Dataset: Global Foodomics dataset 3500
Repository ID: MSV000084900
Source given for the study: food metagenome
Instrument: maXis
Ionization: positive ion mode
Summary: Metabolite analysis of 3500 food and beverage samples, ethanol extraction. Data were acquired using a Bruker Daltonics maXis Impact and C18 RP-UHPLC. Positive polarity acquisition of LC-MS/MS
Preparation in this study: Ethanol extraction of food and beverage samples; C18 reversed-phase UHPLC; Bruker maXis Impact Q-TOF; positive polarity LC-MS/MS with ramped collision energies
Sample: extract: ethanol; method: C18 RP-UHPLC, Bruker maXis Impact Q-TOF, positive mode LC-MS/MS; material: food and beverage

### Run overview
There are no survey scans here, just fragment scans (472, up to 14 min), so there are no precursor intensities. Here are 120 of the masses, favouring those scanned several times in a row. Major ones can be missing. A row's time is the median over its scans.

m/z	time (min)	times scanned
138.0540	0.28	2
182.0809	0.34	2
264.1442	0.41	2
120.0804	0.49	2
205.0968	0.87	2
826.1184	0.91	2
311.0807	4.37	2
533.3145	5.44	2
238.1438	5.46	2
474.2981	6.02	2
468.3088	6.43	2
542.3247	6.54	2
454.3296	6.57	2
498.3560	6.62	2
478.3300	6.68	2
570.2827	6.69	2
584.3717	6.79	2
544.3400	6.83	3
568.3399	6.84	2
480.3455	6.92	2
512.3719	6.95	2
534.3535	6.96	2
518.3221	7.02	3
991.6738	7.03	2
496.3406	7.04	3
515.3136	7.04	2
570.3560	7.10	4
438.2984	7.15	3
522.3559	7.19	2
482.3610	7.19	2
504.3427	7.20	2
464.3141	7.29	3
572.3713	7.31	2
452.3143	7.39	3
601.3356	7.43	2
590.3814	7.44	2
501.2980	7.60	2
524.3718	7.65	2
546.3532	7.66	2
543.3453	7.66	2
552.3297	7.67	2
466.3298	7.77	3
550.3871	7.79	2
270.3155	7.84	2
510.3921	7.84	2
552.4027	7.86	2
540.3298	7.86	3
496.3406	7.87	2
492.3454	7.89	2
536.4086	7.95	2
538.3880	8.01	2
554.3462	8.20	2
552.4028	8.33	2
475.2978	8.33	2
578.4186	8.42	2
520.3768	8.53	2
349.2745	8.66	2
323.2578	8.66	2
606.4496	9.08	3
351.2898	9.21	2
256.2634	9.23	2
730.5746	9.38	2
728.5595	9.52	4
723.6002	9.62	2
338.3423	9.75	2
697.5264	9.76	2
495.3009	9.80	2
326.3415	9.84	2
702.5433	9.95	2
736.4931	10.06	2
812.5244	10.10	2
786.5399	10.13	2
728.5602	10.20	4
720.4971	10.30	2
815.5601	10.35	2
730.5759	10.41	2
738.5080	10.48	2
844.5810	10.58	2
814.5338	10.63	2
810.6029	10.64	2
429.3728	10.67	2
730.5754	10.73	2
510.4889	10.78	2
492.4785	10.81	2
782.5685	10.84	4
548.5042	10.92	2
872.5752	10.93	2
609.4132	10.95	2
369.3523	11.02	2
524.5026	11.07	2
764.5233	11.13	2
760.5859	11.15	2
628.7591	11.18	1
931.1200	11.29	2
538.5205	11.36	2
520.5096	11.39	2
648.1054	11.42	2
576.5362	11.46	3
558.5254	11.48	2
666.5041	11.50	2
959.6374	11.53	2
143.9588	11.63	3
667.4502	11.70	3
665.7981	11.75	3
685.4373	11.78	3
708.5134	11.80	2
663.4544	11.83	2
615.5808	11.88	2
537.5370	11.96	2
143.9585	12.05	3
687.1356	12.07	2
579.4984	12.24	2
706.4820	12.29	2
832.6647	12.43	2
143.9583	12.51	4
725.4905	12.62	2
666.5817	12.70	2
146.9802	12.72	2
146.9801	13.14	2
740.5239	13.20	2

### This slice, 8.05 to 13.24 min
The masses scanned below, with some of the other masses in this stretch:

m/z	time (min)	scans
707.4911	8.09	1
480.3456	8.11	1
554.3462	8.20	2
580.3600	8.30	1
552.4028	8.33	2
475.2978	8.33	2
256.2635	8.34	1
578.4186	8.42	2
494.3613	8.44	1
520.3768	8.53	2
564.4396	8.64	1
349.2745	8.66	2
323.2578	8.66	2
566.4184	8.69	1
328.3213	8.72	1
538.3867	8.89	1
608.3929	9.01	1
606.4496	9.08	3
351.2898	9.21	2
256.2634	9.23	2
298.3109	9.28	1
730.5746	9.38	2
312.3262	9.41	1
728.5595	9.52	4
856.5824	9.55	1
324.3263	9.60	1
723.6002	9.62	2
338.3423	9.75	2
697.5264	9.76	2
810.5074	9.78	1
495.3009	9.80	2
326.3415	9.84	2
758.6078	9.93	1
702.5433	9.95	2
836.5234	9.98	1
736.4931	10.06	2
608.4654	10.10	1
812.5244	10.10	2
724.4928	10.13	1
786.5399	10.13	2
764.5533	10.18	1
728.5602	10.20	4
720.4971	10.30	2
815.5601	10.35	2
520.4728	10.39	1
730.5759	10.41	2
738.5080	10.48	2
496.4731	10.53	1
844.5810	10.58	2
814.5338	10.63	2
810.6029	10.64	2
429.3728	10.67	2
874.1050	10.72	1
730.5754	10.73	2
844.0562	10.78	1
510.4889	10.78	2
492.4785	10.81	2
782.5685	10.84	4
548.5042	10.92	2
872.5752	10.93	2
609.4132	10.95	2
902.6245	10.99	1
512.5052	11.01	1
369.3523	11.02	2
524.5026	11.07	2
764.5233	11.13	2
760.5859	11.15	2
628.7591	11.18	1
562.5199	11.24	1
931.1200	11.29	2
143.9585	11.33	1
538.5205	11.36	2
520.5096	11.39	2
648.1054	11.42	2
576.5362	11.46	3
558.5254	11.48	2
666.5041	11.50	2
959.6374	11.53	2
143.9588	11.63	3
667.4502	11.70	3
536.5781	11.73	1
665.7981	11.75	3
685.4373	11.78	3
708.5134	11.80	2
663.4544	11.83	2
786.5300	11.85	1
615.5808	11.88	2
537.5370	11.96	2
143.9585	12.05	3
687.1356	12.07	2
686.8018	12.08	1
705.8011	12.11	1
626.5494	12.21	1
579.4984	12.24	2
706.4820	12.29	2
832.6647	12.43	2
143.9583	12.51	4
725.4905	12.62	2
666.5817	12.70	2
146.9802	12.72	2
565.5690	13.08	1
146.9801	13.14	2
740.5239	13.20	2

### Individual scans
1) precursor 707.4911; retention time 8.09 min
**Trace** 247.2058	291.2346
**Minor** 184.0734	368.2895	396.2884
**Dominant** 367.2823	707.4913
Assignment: Best ion formula, uncertain: C35H72NaO12+. This ion alone may not settle the call. Confidence 0.70.
Fragment ions: 247.2058 C17H27O+ | 707.4913 C35H72NaO12+ (precursor)

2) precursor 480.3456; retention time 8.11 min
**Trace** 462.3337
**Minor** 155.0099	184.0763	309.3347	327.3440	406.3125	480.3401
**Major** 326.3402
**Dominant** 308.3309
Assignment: Ion C24H51NO6P+, likely [M+H]+ of C24H50NO6P; structure open. Confidence 0.96. Likely class: Glycerophospholipids.
Fragment ions: 155.0099 C3H8O5P+ | 308.3309 C21H42N+ | 326.3402 C21H44NO+ | 462.3337 C24H49NO5P+ (loss of H2O) | 480.3401 C24H51NO6P+ (precursor)
Candidates, with the chance of each: CCCCCCCCCCCCCCC=CC(C[N+](C)(C)C)OP(=O)(O)OCC(O)CO as [M+H]+, p=0.05 | CCCCCCCCC=CCCCCCCCCCNCCOP(=O)(O)OCC(O)CO as [M+H]+ (in silico), p=0.05 | not listed, p=0.90

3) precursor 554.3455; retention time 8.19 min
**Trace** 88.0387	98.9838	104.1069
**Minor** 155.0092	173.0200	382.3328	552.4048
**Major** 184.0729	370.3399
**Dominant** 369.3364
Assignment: Likely the lipid LPS 20:0 (C26H52NO9P, [M+H]+). Confidence 0.76.
Fragment ions: 88.0387 C3H6NO2+ | 98.9838 H4O4P+ | 104.1069 C5H14NO+ | 155.0092 C3H8O5P+ | 173.0200 C3H10O6P+ | 369.3364 C23H45O3+

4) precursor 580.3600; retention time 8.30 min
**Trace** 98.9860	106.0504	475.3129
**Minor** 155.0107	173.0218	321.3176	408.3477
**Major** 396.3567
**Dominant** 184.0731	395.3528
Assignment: Tentatively the lipid LPS 22:1 (C28H54NO9P, [M+H]+). Confidence 0.68.
Fragment ions: 106.0504 C3H8NO3+ | 155.0107 C3H8O5P+ | 395.3528 C25H47O3+ | 408.3477 C25H46NO3+

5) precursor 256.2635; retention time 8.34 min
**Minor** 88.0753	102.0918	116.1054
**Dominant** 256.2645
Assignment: Likely Palmitamide, CCCCCCCCCCCCCCCC(N)=O or a close isomer (C16H33NO, [M+H]+). Confidence 0.77. Likely class: Fatty Acyls.
Fragment ions: 88.0753 C4H10NO+ | 102.0918 C5H12NO+ | 256.2645 C16H34NO+ (precursor)

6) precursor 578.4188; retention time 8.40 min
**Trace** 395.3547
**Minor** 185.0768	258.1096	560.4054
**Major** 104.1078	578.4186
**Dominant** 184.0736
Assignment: Lipid: LPC 22:1 (C30H60NO7P, [M+H]+). Double-bond position and branching are not determined.
Fragment ions: 104.1078 C5H14NO+ | 258.1096 C8H21NO6P+ | 560.4054 C30H59NO6P+ (loss of H2O) | 578.4186 C30H61NO7P+ (precursor)

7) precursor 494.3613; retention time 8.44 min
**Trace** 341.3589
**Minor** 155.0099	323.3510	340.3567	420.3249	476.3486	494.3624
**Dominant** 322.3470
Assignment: [M+H]+ of LPE O-20:1, C25H52NO6P; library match, given at the level the spectrum supports. The chain is known only by its carbons and double bonds.
Fragment ions: 155.0099 C3H8O5P+ | 322.3470 C22H44N+ | 340.3567 C22H46NO+ | 420.3249 C22H47NO4P+ (loss of C3H6O2) | 476.3486 C25H51NO5P+ (loss of H2O) | 494.3624 C25H53NO6P+ (precursor)

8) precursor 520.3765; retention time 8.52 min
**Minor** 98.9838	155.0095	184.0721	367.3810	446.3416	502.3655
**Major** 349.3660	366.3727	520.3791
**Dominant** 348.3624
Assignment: Likely the lipid LPE O-22:2 (C27H54NO6P, [M+H]+). Confidence 0.89.
Fragment ions: 98.9838 H4O4P+ | 155.0095 C3H8O5P+ | 348.3624 C24H46N+ | 366.3727 C24H48NO+ | 502.3655 C27H53NO5P+ (loss of H2O) | 520.3791 C27H55NO6P+ (precursor)

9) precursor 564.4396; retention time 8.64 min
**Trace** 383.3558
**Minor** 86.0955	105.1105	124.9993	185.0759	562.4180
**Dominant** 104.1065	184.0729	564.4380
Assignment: Tentatively the lipid LPC O-22:1 (C30H62NO6P, [M+H]+). Confidence 0.94.
Fragment ions: 86.0955 C5H12N+ | 104.1065 C5H14NO+ | 124.9993 C2H6O4P+ | 564.4380 C30H63NO6P+ (precursor)

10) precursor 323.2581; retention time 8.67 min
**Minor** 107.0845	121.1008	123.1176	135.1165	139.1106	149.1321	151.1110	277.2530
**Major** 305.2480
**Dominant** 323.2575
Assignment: Ion C20H35O3+, likely [M+H]+ of C20H34O3; structure open. Confidence 0.98.
Fragment ions: 107.0845 C8H11+ | 121.1008 C9H13+ | 123.1176 C9H15+ | 135.1165 C10H15+ | 139.1106 C9H15O+ | 149.1321 C11H17+ | 151.1110 C10H15O+ | 277.2530 C19H33O+ (loss of CH2O2) | 305.2480 C20H33O2+ (loss of H2O) | 323.2575 C20H35O3+ (precursor)
Candidates for C20H34O3 [M+H]+, with the chance of each: CCCc1oc(CCCCCCCCCCC(=O)O)c(C)c1C, p=0.47 | CC1=C(CCC(C)CCCC(C)CC(=O)O)C(C)(C)CCC1=O, p=0.04 | not listed, p=0.49

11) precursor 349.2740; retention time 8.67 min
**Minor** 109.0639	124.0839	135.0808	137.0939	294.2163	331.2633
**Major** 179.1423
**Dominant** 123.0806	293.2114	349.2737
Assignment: Ion formula C22H37O3+; adduct and structure open. Confidence 0.99.
Fragment ions: 109.0639 C7H9O+ | 123.0806 C8H11O+ | 135.0808 C9H11O+ | 179.1423 C12H19O+ | 293.2114 C18H29O3+ (loss of C4H8) | 331.2633 C22H35O2+ (loss of H2O) | 349.2737 C22H37O3+ (precursor)

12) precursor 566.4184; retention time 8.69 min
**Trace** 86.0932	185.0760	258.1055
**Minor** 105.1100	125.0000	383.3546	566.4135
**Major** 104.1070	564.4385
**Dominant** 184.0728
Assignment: LPC 21:0, C29H60NO7P, [M+H]+; lysophosphatidylcholine by its class-specific fragments. The spectrum gives chain length, not branching or attachment site.
Fragment ions: 104.1070 C5H14NO+ | 125.0000 C2H6O4P+ | 566.4135 C29H61NO7P+ (precursor)

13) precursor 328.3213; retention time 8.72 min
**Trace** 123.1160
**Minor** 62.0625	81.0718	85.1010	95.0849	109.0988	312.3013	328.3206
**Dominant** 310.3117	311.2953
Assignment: Ion formula C20H42NO2+; adduct and structure open.

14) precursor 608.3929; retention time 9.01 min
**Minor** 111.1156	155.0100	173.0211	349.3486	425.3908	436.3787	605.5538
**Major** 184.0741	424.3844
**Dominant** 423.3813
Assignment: Tentatively the lipid LPS 24:1 (C30H58NO9P, [M+H]+). Confidence 0.68.
Fragment ions: 155.0100 C3H8O5P+ | 173.0211 C3H10O6P+ | 423.3813 C27H51O3+ | 436.3787 C27H50NO3+

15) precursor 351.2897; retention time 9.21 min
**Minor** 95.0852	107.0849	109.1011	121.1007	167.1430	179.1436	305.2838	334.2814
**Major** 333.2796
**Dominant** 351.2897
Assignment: [M+H]+ of C22H38O3; a weak lead is 3,4-Dimethyl-5-pentyl-2-furanundecanoic acid, CCCCCc1oc(CCCCCCCCCCC(=O)O)c(C)c1C or something close to it. Confidence 0.52.
Fragment ions: 95.0852 C7H11+ | 107.0849 C8H11+ | 109.1011 C8H13+ | 121.1007 C9H13+ | 167.1430 C11H19O+ | 179.1436 C12H19O+ | 305.2838 C21H37O+ (loss of CH2O2) | 333.2796 C22H37O2+ (loss of H2O) | 351.2897 C22H39O3+ (precursor)
Candidates for C22H38O3 [M+H]+, with the chance of each: 3,4-Dimethyl-5-pentyl-2-furanundecanoic acid, CCCCCc1oc(CCCCCCCCCCC(=O)O)c(C)c1C, p=0.41 | 11-(5-hexyl-4-methylfuran-2-yl)undecanoic acid, CCCCCCc1oc(CCCCCCCCCCC(=O)O)cc1C, p=0.04 | not listed, p=0.55

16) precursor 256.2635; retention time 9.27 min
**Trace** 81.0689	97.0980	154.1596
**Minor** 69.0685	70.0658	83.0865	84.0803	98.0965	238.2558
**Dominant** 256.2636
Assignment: Ion formula C16H34NO+; adduct and structure open. A better scan would help confirm this.

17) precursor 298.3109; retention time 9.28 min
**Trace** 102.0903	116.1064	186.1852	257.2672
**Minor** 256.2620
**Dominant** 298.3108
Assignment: [M+H]+ of C19H39NO; a weak lead is N-ethylheptadecanamide, CCCCCCCCCCCCCCCCC(=O)NCC or something close to it. Confidence 0.51.
Fragment ions: 102.0903 C5H12NO+ | 116.1064 C6H14NO+ | 186.1852 C11H24NO+ | 256.2620 C16H34NO+ (loss of C3H6) | 298.3108 C19H40NO+ (precursor)

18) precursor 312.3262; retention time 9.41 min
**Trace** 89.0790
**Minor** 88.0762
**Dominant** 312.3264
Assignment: Ion formula C20H42NO+; adduct and structure open. Confidence 0.99.
Fragment ions: 88.0762 C4H10NO+ | 312.3264 C20H42NO+ (precursor)

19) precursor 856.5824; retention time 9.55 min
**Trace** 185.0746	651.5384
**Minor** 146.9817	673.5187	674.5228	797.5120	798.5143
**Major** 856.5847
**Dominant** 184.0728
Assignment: Best ion formula, uncertain: C48H84NNaO8P+. A better scan would help confirm this. Confidence 0.90.
Fragment ions: 146.9817 C2H5NaO4P+ | 856.5847 C48H84NNaO8P+ (precursor)

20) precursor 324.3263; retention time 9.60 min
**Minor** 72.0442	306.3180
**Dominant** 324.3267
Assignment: Ion C21H42NO+, likely [M+H]+ of C21H41NO; structure open.

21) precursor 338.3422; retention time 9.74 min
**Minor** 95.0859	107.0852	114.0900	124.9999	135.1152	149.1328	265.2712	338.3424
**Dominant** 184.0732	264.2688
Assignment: By mass alone: 107.0852 C8H11+, 95.0859 C7H11+. Formula: undetermined. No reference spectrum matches.

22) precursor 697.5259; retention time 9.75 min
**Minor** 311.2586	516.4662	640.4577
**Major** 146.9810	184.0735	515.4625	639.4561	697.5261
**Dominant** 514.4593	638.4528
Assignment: Ion C37H75N2NaO6P+, likely [M+Na]+ of C37H75N2O6P; structure open. Confidence 0.98. Likely class: Sphingolipids.
Fragment ions: 146.9810 C2H5NaO4P+ | 638.4528 C34H66NNaO6P+ (loss of C3H9N) | 697.5261 C37H75N2NaO6P+ (precursor)

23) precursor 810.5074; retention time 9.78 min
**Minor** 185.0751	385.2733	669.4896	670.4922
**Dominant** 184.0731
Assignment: Best ion formula, uncertain: C47H73NO8P+. Confidence 0.79. Likely class: Glycerophospholipids.
Fragment ions: 385.2733 C25H37O3+ | 669.4896 C45H65O4+

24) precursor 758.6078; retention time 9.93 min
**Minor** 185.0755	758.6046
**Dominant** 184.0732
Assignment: Ion C43H85NO7P+, likely [M+H]+ of C43H84NO7P; structure open. Confidence 0.87.

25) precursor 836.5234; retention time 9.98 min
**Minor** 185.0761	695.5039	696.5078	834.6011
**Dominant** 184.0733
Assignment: Best ion formula, uncertain: C49H75NO8P+. Confidence 0.59.
Fragment ions: 695.5039 C47H67O4+

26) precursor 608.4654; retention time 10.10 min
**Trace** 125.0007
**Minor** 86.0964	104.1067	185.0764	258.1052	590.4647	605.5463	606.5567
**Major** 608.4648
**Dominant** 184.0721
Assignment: Lipid: LPC 24:0 (C32H66NO7P, [M+H]+).
Fragment ions: 86.0964 C5H12N+ | 104.1067 C5H14NO+ | 608.4648 C32H67NO7P+ (precursor)

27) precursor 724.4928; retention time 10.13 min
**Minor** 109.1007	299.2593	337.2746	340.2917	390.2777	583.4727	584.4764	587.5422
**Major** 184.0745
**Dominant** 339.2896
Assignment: Best ion formula, uncertain: C40H71NO8P+. Confidence 0.80.
Fragment ions: 109.1007 C8H13+ | 337.2746 C21H37O3+ | 339.2896 C21H39O3+ | 583.4727 C38H63O4+

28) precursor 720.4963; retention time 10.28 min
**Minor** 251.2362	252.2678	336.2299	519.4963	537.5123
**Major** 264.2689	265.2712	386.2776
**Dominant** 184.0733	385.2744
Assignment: Ion formula C41H71NO7P+; adduct and structure open. Confidence 0.95.
Fragment ions: 251.2362 C17H31O+ | 252.2678 C17H34N+ | 264.2689 C18H34N+ | 336.2299 C16H35NO4P+ | 385.2744 C25H37O3+

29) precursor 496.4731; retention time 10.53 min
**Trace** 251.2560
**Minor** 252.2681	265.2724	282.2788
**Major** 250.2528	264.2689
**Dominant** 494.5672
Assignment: Fragments are those of a ceramide. Mass fits Cer 31:1;O2, C31H61NO3, as [M+H]+. Only the total of carbons and double bonds is known.
Fragment ions: 250.2528 C17H32N+ | 252.2681 C17H34N+ | 264.2689 C18H34N+ | 282.2788 C18H36NO+

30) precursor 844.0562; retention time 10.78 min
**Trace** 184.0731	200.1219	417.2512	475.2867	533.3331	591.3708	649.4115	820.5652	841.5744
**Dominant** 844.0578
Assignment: Formula: undetermined. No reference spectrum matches.

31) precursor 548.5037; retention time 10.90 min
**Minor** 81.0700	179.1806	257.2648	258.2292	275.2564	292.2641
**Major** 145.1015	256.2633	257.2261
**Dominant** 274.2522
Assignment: Ion C35H66NO3+, likely [M+H]+ of C35H65NO3; structure open. Confidence 0.98. Likely class: Sphingolipids.
Fragment ions: 81.0700 C6H9+ | 145.1015 C11H13+ | 256.2633 C16H34NO+ | 257.2261 C19H29+ | 274.2522 C19H32N+ | 292.2641 C19H34NO+

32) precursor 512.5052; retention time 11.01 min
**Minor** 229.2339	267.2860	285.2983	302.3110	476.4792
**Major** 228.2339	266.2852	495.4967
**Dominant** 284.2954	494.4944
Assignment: Ion C32H66NO3+, likely [M+H]+ of C32H65NO3; structure open. A better scan would help confirm this. Confidence 0.91.
Fragment ions: 284.2954 C18H38NO+ | 494.4944 C32H64NO2+ (loss of H2O)

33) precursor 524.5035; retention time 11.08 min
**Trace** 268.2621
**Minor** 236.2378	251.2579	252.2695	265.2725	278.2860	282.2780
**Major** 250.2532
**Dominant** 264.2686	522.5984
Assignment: [M+H]+ of Cer 33:1;O2, C33H65NO3 (rule-based lipid annotation). Sum composition; the individual chains are not resolved.
Fragment ions: 236.2378 C16H30N+ | 250.2532 C17H32N+ | 264.2686 C18H34N+ | 268.2621 C17H34NO+ | 282.2780 C18H36NO+

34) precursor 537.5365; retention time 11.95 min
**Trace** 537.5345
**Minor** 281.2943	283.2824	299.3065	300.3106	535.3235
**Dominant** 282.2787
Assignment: [M+H]+ of C34H68N2O2; a weak lead is N-[2-(hexadecanoylamino)ethyl]hexadecanamide, CCCCCCCCCCCCCCCC(=O)NCCNC(=O)CCCCCCCCCCCCCCC or something close to it. Confidence 0.68.
Fragment ions: 281.2943 C18H37N2+ | 282.2787 C18H36NO+ | 299.3065 C18H39N2O+ | 537.5345 C34H69N2O2+ (precursor)

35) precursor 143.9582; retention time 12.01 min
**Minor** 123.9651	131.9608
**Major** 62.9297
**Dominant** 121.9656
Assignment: Likely inorganic or metal-containing ion. Confidence 0.80.

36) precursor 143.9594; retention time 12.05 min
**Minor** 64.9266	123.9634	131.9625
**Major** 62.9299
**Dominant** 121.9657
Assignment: Likely inorganic or metal-containing ion. Confidence 0.80.

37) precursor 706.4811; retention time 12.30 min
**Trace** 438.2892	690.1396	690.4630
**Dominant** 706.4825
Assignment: Best ion formula, uncertain: C40H69NO7P+. A better scan would help confirm this. Confidence 0.72.
Fragment ions: 438.2892 C25H43O4P+• | 690.4630 C40H67O7P+• | 706.4825 C40H69NO7P+ (precursor)

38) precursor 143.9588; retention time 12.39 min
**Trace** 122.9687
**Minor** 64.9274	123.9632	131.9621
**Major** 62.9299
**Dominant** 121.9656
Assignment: Likely inorganic or metal-containing ion. Confidence 0.80.

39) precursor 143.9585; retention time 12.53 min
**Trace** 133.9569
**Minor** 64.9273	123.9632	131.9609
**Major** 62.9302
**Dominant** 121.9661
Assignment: Likely inorganic or metal-containing ion. Confidence 0.80.

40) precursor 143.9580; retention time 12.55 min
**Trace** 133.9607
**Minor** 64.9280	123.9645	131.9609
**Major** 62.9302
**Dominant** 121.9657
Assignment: Likely inorganic or metal-containing ion. Confidence 0.80.

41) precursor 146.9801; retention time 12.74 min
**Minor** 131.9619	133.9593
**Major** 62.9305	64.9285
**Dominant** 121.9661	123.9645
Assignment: Likely inorganic or metal-containing ion. Confidence 0.80.

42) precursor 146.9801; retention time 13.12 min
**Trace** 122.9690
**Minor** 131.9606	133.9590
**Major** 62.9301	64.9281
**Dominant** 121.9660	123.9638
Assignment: Likely inorganic or metal-containing ion. Confidence 0.80.

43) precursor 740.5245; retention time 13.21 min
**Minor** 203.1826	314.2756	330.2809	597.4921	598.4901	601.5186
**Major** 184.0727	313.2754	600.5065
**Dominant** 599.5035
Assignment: Ion formula C41H75NO8P+; adduct and structure open. A better scan would help confirm this. Confidence 0.97.
Fragment ions: 313.2754 C22H35N+• | 599.5035 C39H67O4+ | 601.5186 C39H69O4+

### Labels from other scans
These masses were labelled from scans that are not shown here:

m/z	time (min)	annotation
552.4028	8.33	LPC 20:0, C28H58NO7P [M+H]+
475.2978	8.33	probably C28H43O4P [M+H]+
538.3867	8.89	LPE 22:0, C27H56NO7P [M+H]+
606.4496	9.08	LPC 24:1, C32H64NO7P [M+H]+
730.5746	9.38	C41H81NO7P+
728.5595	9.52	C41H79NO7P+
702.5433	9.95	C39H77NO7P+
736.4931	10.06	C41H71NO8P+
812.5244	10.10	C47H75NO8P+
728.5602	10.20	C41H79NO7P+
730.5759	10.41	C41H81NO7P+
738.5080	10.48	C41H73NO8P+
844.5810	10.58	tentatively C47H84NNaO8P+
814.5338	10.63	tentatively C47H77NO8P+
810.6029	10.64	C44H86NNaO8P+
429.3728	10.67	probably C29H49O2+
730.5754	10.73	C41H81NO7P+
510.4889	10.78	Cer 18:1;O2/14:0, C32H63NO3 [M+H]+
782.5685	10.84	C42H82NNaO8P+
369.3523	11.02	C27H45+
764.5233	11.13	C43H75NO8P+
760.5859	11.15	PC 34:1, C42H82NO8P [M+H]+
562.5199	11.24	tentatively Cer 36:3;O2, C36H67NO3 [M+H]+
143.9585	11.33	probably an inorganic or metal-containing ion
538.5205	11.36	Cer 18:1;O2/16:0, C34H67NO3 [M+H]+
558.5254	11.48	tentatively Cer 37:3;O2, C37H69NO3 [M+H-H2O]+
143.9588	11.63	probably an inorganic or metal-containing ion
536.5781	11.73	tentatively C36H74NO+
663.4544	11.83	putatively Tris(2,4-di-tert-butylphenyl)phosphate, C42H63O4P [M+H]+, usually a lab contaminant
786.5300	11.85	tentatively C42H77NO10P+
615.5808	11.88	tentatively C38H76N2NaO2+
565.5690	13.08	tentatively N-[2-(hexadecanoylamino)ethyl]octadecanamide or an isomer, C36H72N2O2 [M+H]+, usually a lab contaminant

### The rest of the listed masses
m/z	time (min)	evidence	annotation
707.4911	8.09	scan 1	tentatively C35H72NaO12+
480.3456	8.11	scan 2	probably C24H50NO6P [M+H]+
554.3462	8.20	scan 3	likely LPS 20:0, C26H52NO9P [M+H]+
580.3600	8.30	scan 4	tentatively LPS 22:1, C28H54NO9P [M+H]+
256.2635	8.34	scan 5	likely Palmitamide or an isomer, C16H33NO [M+H]+, usually a lab contaminant
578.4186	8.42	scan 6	LPC 22:1, C30H60NO7P [M+H]+
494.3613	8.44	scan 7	putatively LPE O-20:1, C25H52NO6P [M+H]+
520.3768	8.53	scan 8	likely LPE O-22:2, C27H54NO6P [M+H]+
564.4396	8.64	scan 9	tentatively LPC O-22:1, C30H62NO6P [M+H]+
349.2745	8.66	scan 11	C22H37O3+
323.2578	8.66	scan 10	probably C20H34O3 [M+H]+
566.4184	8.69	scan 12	LPC 21:0, C29H60NO7P [M+H]+
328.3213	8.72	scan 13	probably C20H42NO2+
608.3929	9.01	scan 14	tentatively LPS 24:1, C30H58NO9P [M+H]+
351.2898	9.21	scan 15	tentatively 3,4-Dimethyl-5-pentyl-2-furanundecanoic acid or an isomer, C22H38O3 [M+H]+
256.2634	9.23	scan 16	probably C16H34NO+
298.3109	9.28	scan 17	tentatively N-ethylheptadecanamide or an isomer, C19H39NO [M+H]+, usually a lab contaminant
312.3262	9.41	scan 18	C20H42NO+
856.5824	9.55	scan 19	tentatively C48H84NNaO8P+
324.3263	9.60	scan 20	probably C21H41NO [M+H]+
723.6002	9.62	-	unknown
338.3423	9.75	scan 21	unknown
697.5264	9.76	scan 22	probably C37H75N2O6P [M+Na]+
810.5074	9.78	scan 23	tentatively C47H73NO8P+
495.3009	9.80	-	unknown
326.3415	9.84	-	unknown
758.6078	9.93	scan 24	probably C43H84NO7P [M+H]+
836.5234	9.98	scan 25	tentatively C49H75NO8P+
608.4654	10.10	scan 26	LPC 24:0, C32H66NO7P [M+H]+
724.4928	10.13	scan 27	tentatively C40H71NO8P+
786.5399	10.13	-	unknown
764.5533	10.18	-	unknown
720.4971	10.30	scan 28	C41H71NO7P+
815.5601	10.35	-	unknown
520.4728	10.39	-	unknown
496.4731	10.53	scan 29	Cer 31:1;O2, C31H61NO3 [M+H]+
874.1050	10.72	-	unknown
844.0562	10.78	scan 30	unknown
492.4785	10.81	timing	probably [M+H-H2O]+ of the molecule that gives 510.4889 (Cer 18:1;O2/14:0)
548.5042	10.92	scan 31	probably C35H65NO3 [M+H]+
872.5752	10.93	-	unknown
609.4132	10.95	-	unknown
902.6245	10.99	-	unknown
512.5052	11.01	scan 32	probably C32H65NO3 [M+H]+
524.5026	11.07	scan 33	Cer 33:1;O2, C33H65NO3 [M+H]+
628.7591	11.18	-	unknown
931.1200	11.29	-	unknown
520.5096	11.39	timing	probably [M+H-H2O]+ of the molecule that gives 538.5205 (Cer 18:1;O2/16:0)
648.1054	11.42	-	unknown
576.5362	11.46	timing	probably [M+H]+ of the molecule that gives 558.5254 (tentatively Cer 37:3;O2)
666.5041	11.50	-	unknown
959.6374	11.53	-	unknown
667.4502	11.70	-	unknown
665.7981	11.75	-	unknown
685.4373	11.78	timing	probably [M+Na]+ of the molecule that gives 663.4544 (putatively Tris(2,4-di-tert-butylphenyl)phosphate), usually a lab contaminant
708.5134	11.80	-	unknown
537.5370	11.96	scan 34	tentatively N-[2-(hexadecanoylamino)ethyl]hexadecanamide or an isomer, C34H68N2O2 [M+H]+, usually a lab contaminant
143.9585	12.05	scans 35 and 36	probably an inorganic or metal-containing ion
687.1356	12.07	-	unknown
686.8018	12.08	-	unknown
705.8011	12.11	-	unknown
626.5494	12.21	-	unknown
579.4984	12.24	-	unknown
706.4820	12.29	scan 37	tentatively C40H69NO7P+
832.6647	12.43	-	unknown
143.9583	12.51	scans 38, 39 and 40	probably an inorganic or metal-containing ion
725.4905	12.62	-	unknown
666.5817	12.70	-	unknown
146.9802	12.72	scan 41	probably an inorganic or metal-containing ion
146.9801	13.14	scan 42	probably an inorganic or metal-containing ion
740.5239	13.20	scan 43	probably C41H75NO8P+

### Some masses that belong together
- At 10.78 min, 2 masses probably come from one molecule, Cer 18:1;O2/14:0 (C32H63NO3): 510.4889 [M+H]+ and 492.4785 [M+H-H2O]+.
- At 11.36 min, 2 masses probably come from one molecule, Cer 18:1;O2/16:0 (C34H67NO3): 538.5205 [M+H]+ and 520.5096 [M+H-H2O]+.
- At 11.48 min, 2 masses probably come from one molecule, tentatively Cer 37:3;O2 (C37H69NO3): 558.5254 [M+H-H2O]+ and 576.5362 [M+H]+.
- At 11.83 min, 2 masses probably come from one molecule, putatively Tris(2,4-di-tert-butylphenyl)phosphate (C42H63O4P), usually a lab contaminant: 663.4544 [M+H]+ and 685.4373 [M+Na]+.